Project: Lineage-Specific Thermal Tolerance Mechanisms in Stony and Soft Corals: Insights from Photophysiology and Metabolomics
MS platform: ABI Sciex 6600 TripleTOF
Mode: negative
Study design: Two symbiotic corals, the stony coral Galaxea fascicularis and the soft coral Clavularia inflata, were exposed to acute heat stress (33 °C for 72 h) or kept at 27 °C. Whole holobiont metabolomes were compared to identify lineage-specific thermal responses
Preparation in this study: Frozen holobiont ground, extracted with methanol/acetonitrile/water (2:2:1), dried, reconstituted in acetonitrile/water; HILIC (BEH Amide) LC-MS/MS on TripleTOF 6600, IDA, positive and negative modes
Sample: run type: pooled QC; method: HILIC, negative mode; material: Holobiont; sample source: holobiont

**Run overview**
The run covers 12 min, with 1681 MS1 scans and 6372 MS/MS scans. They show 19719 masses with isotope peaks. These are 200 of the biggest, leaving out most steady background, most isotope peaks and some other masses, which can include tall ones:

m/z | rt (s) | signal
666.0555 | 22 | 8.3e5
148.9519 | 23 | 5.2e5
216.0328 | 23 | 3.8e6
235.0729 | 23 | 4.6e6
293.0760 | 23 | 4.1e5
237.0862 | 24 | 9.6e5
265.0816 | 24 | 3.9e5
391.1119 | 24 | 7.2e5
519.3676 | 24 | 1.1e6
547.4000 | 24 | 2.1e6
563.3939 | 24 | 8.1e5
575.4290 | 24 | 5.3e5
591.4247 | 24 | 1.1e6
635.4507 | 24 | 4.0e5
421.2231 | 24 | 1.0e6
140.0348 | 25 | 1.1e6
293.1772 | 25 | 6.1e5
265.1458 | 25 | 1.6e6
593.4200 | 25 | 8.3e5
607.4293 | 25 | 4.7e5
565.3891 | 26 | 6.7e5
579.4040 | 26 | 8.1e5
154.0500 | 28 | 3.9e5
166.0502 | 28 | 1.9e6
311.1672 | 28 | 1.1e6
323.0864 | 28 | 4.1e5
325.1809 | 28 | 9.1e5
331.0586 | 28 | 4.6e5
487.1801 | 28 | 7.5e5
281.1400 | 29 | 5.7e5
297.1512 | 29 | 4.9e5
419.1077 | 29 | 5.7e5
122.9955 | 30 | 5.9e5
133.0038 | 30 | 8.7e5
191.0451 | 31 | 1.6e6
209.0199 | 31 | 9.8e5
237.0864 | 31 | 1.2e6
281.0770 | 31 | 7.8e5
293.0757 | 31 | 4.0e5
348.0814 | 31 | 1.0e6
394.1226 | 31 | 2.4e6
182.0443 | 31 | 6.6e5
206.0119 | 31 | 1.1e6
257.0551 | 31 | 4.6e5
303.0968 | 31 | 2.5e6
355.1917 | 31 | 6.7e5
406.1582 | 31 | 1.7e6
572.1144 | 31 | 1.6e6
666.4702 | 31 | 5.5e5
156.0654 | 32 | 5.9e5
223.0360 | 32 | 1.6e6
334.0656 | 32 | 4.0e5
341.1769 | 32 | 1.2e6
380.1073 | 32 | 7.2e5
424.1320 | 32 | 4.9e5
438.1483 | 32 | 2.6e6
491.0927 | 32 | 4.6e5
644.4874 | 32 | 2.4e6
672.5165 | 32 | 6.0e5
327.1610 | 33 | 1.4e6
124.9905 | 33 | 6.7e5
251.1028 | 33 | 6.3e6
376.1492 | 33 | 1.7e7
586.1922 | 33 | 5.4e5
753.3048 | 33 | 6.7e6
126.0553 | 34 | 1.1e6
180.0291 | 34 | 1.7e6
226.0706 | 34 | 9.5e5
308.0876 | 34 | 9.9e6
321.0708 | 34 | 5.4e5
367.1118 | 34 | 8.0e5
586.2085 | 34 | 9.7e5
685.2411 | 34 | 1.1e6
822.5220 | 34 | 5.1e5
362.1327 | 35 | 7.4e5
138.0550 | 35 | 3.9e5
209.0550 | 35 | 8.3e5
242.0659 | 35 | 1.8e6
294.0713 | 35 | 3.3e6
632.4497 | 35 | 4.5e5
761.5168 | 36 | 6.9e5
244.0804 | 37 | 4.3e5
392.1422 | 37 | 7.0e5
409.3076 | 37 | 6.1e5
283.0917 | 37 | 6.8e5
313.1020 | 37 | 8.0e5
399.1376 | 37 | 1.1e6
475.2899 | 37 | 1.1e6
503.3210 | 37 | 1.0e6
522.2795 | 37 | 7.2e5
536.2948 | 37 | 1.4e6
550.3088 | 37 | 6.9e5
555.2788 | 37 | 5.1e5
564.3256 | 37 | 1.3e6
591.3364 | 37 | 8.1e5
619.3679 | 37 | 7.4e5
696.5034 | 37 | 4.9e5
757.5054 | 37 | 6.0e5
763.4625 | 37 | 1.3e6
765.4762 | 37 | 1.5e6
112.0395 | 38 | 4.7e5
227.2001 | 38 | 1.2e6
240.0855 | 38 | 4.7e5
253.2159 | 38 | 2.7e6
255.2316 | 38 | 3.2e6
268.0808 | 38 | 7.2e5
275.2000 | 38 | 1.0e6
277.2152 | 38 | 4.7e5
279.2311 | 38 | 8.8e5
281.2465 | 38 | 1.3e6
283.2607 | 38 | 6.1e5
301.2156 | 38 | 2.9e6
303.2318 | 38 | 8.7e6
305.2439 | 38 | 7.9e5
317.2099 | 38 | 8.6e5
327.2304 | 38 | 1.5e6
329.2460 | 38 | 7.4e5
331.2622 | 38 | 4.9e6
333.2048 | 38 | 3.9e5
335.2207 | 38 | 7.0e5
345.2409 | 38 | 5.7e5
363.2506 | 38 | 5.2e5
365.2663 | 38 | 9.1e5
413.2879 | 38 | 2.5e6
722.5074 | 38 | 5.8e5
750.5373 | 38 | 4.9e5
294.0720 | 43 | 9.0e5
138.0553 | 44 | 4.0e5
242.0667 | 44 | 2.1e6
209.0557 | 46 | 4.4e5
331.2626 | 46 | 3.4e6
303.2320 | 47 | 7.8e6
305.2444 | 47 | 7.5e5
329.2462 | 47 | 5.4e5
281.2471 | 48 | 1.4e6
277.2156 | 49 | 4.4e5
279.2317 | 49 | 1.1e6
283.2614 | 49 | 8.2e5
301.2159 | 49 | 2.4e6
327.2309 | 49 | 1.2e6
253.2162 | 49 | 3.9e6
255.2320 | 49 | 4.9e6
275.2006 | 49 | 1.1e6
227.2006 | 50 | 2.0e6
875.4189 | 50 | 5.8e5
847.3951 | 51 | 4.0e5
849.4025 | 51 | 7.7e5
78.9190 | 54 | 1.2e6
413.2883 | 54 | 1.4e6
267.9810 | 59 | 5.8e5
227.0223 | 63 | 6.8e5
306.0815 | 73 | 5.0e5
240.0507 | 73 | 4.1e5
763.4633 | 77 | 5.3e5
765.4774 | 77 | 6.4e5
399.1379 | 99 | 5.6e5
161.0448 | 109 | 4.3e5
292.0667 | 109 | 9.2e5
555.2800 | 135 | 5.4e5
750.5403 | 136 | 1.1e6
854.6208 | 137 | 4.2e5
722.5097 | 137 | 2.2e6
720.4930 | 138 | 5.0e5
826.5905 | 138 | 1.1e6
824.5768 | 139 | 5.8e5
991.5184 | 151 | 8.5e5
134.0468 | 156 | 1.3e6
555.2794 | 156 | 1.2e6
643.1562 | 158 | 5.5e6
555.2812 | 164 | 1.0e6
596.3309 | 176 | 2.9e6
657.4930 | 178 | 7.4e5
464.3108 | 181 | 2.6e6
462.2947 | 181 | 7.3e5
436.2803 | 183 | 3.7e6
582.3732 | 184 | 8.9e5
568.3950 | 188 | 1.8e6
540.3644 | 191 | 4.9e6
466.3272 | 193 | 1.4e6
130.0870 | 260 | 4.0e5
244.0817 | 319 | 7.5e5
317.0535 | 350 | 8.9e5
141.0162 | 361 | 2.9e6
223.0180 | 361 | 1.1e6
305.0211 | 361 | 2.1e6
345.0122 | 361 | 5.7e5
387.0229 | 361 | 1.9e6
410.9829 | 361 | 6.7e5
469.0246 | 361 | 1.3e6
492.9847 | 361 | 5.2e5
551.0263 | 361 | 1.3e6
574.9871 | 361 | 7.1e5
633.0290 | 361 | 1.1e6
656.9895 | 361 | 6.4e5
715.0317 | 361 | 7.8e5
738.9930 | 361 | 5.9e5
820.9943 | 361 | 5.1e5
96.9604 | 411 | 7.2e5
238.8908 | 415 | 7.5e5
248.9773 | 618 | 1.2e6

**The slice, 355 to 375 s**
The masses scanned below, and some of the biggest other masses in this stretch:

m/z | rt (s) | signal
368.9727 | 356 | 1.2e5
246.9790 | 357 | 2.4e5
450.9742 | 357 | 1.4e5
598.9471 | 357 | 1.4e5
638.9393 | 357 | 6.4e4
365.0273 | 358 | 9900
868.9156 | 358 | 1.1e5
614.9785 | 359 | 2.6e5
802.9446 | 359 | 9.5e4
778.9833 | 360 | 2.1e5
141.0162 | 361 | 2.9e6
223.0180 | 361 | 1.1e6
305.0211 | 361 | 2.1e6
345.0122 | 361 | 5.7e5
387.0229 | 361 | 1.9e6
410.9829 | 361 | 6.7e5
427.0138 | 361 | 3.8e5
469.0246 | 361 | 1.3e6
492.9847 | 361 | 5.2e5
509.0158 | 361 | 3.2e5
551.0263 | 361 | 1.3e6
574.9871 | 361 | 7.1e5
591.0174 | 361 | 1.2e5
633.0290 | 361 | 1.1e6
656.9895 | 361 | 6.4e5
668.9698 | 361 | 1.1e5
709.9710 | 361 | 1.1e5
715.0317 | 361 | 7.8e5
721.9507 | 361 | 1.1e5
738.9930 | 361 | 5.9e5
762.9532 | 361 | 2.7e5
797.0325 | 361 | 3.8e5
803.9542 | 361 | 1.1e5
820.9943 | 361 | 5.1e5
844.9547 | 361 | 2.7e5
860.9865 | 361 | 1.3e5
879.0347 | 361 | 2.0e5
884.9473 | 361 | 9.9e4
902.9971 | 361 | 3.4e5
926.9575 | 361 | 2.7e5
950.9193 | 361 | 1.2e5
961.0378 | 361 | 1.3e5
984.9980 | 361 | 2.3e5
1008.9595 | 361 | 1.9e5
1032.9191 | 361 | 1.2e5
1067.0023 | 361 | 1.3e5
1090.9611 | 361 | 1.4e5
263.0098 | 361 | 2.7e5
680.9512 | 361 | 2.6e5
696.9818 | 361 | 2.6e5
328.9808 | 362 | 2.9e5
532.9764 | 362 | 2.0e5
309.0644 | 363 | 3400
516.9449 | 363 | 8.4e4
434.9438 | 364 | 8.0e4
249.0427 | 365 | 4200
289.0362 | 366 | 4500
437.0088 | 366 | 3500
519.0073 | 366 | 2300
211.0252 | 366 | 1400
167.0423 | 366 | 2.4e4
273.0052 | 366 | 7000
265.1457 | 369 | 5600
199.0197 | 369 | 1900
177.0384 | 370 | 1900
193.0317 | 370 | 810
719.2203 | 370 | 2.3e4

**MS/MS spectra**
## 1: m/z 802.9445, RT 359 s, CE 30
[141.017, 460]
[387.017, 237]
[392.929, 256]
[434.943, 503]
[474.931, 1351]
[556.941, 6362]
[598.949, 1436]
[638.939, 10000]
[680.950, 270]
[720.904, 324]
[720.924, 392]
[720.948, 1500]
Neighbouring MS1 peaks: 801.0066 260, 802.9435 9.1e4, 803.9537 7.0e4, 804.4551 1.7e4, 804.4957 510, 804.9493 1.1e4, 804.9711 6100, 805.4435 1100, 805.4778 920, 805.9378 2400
Probably not a sample metabolite as such: salt cluster ion, C16H28O21PNa6K2-. Confidence 0.90.

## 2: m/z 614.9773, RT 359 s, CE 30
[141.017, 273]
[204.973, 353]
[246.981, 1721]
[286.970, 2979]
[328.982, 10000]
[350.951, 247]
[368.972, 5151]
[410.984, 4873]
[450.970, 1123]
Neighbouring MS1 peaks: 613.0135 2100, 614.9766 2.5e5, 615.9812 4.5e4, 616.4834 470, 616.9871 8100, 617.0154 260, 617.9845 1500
Likely inorganic or metal-containing ion. Confidence 0.80.

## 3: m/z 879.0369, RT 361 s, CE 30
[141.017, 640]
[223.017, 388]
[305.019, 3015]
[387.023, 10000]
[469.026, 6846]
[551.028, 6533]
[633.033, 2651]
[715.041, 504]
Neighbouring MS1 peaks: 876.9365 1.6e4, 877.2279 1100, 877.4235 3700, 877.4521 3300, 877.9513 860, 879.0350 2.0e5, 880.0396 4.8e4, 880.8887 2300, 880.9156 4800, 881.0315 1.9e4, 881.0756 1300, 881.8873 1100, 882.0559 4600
Probably not a sample metabolite as such: salt cluster ion, C22H33O22Na10-. Confidence 0.88.

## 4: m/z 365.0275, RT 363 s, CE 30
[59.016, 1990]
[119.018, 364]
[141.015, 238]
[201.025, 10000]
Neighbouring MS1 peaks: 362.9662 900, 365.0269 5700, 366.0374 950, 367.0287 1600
Low-mass fragments fit 59.016 C2H3O2-. Candidate ion formulas, none certain: C13H18O6PS2- 0.17. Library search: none.

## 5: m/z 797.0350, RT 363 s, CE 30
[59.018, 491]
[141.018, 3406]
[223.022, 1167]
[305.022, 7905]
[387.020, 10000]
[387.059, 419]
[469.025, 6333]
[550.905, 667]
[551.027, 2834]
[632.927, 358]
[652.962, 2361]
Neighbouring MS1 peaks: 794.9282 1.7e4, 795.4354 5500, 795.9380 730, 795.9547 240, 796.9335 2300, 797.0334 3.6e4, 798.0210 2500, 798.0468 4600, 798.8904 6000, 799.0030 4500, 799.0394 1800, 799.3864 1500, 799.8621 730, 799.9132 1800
Probably not a sample metabolite as such: salt cluster ion, C20H30O20Na9-. Confidence 0.83.

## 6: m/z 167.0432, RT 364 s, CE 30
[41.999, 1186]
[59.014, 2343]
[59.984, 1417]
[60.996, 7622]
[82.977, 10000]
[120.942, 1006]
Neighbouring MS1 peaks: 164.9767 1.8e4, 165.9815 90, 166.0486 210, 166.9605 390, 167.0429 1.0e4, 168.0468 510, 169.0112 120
Ion formula C5H8N2NaO3-; adduct and structure open. This ion alone may not settle the call. Some main peaks are unassigned, so the spectrum may be mixed.

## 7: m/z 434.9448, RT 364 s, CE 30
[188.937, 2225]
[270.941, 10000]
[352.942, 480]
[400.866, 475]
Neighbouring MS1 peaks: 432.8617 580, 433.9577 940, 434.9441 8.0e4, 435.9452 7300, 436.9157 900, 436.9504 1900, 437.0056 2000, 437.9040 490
Likely inorganic or metal-containing ion. Confidence 0.80.

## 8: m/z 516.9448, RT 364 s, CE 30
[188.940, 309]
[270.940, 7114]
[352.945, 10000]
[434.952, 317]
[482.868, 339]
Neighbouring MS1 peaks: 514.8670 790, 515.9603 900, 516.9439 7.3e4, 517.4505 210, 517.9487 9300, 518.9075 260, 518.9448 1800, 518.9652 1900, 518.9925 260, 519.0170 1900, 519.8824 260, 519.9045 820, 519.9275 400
Likely inorganic or metal-containing ion. Confidence 0.80.

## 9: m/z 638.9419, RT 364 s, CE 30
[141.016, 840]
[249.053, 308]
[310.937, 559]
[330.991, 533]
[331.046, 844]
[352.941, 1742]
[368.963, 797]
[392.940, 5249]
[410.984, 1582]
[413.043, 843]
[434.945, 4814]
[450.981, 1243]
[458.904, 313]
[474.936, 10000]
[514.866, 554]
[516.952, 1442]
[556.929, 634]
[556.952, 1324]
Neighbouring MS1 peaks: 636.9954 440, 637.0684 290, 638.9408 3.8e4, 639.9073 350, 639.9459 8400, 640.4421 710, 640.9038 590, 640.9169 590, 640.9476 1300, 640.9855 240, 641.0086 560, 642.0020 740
Likely inorganic or metal-containing ion. Confidence 0.80.

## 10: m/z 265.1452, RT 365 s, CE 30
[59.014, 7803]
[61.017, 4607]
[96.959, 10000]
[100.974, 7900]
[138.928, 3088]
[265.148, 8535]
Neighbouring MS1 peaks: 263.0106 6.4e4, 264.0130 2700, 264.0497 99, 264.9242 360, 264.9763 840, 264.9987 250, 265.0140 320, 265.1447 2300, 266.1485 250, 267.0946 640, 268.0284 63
Likely formula C12H26O4S ([M-H]-, ion C12H25O4S-). Confidence 0.89. Class: Organic sulfuric acids and derivatives. A better scan would help confirm this.
Fragment ions:
m/z 59.014 C2H3O2-
m/z 96.959 HO4S- loss of C12H24
m/z 265.148 C12H25O4S- precursor

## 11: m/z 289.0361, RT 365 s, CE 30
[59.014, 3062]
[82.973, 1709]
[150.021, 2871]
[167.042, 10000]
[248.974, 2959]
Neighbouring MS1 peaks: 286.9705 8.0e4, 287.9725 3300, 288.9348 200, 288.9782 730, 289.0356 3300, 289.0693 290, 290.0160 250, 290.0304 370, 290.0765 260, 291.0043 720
Likely inorganic or metal-containing ion. A better scan would help confirm this. Confidence 0.78.

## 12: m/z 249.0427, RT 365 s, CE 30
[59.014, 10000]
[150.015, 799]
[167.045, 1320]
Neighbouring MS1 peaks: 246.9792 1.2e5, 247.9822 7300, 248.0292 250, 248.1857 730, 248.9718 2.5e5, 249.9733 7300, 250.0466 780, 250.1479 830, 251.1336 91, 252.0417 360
Best ion formula, uncertain: C12H9O6-. A better scan would help confirm this. Confidence 0.82. The spectrum may be mixed.
Fragment ions:
m/z 59.014 C2H3O2- loss of C10H6O4

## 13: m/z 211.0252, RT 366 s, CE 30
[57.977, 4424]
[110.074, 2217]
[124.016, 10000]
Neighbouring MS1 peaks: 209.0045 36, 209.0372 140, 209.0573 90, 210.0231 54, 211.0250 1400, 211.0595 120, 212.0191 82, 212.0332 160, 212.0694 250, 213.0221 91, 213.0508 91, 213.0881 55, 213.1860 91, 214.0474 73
Ion formula C9H7O6-; adduct and structure open. This ion alone may not settle the call. Confidence 0.96.

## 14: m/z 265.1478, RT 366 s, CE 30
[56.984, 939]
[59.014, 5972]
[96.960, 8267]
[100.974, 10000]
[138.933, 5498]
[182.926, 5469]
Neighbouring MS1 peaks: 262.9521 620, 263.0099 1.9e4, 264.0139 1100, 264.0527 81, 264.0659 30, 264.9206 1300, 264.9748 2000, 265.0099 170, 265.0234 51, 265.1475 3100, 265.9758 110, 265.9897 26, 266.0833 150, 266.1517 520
Likely formula C12H26O4S ([M-H]-, ion C12H25O4S-). Some main peaks are unassigned, so the spectrum may be mixed. The spectrum may be mixed.

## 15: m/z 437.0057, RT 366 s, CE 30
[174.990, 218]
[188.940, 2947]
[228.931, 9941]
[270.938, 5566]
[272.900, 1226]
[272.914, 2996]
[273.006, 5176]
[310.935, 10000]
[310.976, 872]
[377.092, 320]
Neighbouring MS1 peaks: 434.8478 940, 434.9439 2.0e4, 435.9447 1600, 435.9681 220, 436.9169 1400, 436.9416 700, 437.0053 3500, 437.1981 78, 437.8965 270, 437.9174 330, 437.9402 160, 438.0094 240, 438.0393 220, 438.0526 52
Likely inorganic or metal-containing ion. Confidence 0.80.

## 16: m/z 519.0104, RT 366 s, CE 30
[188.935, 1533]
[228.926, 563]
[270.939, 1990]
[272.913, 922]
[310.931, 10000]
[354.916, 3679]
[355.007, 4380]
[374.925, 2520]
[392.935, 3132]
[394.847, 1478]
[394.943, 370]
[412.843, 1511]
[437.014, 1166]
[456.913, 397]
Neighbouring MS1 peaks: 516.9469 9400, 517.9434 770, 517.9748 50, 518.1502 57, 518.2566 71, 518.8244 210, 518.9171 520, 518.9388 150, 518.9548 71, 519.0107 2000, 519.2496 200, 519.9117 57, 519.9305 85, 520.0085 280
Likely inorganic or metal-containing ion. A better scan would help confirm this. Confidence 0.64.

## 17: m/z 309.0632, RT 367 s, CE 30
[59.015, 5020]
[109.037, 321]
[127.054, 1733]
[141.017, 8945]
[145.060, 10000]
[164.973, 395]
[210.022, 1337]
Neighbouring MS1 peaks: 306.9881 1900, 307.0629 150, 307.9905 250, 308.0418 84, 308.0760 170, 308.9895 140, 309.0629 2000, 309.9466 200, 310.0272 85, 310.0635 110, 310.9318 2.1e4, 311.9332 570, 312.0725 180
Best ion formula, uncertain: C14H13O8-. This ion alone may not settle the call. Some main peaks are unassigned, so the spectrum may be mixed.

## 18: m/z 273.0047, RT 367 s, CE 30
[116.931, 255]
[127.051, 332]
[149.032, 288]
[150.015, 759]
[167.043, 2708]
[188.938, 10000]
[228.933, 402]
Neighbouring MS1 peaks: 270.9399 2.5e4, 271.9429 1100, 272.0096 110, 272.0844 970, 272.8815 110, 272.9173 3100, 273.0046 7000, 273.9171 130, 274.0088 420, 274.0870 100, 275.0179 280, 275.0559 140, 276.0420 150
Candidate ion formulas, none certain: C5H11N2O7P2- 0.08. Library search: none.

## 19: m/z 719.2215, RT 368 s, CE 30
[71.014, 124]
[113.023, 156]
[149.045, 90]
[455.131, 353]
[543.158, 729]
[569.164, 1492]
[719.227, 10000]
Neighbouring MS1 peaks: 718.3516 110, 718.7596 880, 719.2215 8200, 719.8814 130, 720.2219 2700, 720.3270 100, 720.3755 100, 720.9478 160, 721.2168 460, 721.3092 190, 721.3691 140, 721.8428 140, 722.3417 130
Best ion formula, uncertain: C27H43O22-. A better scan would help confirm this.

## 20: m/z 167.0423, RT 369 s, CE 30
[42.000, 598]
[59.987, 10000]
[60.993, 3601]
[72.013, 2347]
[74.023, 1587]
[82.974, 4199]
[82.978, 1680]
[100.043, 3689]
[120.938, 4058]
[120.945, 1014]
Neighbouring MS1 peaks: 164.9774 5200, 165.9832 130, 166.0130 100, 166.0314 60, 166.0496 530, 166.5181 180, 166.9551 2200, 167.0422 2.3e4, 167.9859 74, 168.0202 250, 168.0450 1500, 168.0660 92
[M+Na-2H]- of C5H10N2O3; best candidate, uncertain: Glutamine, NC(=O)CCC(N)C(=O)O. This ion alone may not settle the call. Confidence 0.69.
Fragment ions:
m/z 42.000 CNO- loss of C4H8NNaO2
m/z 60.993 CHO3- loss of C4H7N2Na
m/z 74.023 C2H4NO2- loss of C3H4NNaO
m/z 82.974 CNaO3- loss of C4H8N2

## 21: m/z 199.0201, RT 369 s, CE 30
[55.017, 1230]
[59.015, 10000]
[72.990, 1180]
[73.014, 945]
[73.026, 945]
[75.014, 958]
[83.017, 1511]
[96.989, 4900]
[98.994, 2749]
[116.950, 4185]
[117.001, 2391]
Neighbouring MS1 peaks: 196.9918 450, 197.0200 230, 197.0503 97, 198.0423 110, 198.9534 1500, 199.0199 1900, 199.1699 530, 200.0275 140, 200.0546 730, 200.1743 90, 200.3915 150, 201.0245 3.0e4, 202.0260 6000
Low-mass fragments fit 59.015 C2H3O2-, 55.017 C3H3O-. Formula: undetermined. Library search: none. The spectrum may be mixed.

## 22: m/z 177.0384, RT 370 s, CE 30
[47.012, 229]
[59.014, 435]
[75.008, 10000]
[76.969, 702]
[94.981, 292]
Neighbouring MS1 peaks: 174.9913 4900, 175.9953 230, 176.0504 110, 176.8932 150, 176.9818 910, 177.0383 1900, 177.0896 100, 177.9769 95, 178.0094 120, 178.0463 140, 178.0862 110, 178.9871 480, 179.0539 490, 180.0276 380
Candidate ion formulas, none certain: C6H9O6- 0.59. Top candidate: [M-H]- of C6H10O6. Under C6H9O6-: peaks explained: 75.008 C2H3O3-, 59.014 C2H3O2-. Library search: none.

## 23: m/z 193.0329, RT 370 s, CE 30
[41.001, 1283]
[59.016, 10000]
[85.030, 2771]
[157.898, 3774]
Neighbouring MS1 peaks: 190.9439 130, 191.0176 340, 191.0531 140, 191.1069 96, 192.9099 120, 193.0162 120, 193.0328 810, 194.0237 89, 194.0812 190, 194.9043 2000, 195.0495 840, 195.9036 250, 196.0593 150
Best ion formula, uncertain: C6H9O7-. Some main peaks are unassigned, so the spectrum may be mixed.

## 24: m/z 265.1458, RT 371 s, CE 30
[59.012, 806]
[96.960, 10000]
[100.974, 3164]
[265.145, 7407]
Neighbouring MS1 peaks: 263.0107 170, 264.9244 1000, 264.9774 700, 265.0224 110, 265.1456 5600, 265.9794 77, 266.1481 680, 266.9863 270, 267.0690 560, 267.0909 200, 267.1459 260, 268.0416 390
Best ion formula, uncertain: C12H25O4S-. Confidence 0.62.
Fragment ions:
m/z 96.960 HO4S- loss of C12H24
m/z 265.145 C12H25O4S- precursor

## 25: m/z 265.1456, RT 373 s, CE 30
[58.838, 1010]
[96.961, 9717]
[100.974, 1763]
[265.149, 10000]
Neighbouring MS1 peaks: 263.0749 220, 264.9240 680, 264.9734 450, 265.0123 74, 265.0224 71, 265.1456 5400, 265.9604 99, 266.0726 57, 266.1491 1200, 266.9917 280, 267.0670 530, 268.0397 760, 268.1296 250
Likely formula C12H26O4S ([M-H]-, ion C12H25O4S-). A better scan would help confirm this. Confidence 0.89.
Fragment ions:
m/z 96.961 HO4S- loss of C12H24
m/z 265.149 C12H25O4S- precursor

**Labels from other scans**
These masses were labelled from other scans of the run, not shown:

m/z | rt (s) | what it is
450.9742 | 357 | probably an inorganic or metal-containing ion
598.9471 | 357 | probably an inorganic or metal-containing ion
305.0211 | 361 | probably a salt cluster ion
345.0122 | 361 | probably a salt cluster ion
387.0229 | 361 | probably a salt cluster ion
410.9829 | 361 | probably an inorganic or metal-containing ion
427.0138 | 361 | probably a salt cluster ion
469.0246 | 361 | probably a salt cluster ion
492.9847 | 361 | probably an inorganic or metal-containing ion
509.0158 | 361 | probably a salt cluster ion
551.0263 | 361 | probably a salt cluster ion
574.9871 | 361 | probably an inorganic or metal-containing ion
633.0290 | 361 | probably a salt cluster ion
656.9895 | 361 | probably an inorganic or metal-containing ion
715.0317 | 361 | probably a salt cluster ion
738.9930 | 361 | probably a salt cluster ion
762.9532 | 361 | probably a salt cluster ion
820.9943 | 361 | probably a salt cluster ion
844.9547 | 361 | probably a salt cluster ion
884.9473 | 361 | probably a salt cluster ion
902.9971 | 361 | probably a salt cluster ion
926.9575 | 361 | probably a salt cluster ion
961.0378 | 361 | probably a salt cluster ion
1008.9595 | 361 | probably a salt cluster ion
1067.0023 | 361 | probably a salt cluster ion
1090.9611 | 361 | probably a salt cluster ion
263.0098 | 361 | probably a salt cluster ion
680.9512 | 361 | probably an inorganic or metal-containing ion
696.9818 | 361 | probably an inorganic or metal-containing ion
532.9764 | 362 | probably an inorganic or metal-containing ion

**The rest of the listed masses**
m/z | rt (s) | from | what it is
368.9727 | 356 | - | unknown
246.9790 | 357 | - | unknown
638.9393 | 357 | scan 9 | probably an inorganic or metal-containing ion
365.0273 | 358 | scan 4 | unknown
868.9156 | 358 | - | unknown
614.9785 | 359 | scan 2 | probably an inorganic or metal-containing ion
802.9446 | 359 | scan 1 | probably a salt cluster ion
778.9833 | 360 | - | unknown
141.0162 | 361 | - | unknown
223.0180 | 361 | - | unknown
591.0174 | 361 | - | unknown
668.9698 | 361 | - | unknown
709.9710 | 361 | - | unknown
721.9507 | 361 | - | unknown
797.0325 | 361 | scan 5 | probably a salt cluster ion
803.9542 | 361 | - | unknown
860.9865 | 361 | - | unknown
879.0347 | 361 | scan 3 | probably a salt cluster ion
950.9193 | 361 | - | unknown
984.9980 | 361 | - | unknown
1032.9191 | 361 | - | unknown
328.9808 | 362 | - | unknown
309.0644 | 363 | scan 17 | tentatively C14H13O8- (the spectrum may be mixed)
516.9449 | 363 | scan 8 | probably an inorganic or metal-containing ion
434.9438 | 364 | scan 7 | probably an inorganic or metal-containing ion
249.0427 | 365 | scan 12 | tentatively C12H9O6- (the spectrum may be mixed)
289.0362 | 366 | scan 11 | probably an inorganic or metal-containing ion
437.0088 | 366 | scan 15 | probably an inorganic or metal-containing ion
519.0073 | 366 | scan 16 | probably an inorganic or metal-containing ion
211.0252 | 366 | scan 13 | probably C9H7O6-
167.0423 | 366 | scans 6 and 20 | tentatively Glutamine, C5H10N2O3 [M+Na-2H]-
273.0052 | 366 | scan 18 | unknown
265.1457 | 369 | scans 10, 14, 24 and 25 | probably C12H26O4S [M-H]-
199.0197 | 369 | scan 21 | unknown
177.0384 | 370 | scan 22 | unknown
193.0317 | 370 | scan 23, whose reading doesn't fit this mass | unknown
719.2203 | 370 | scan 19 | tentatively C27H43O22-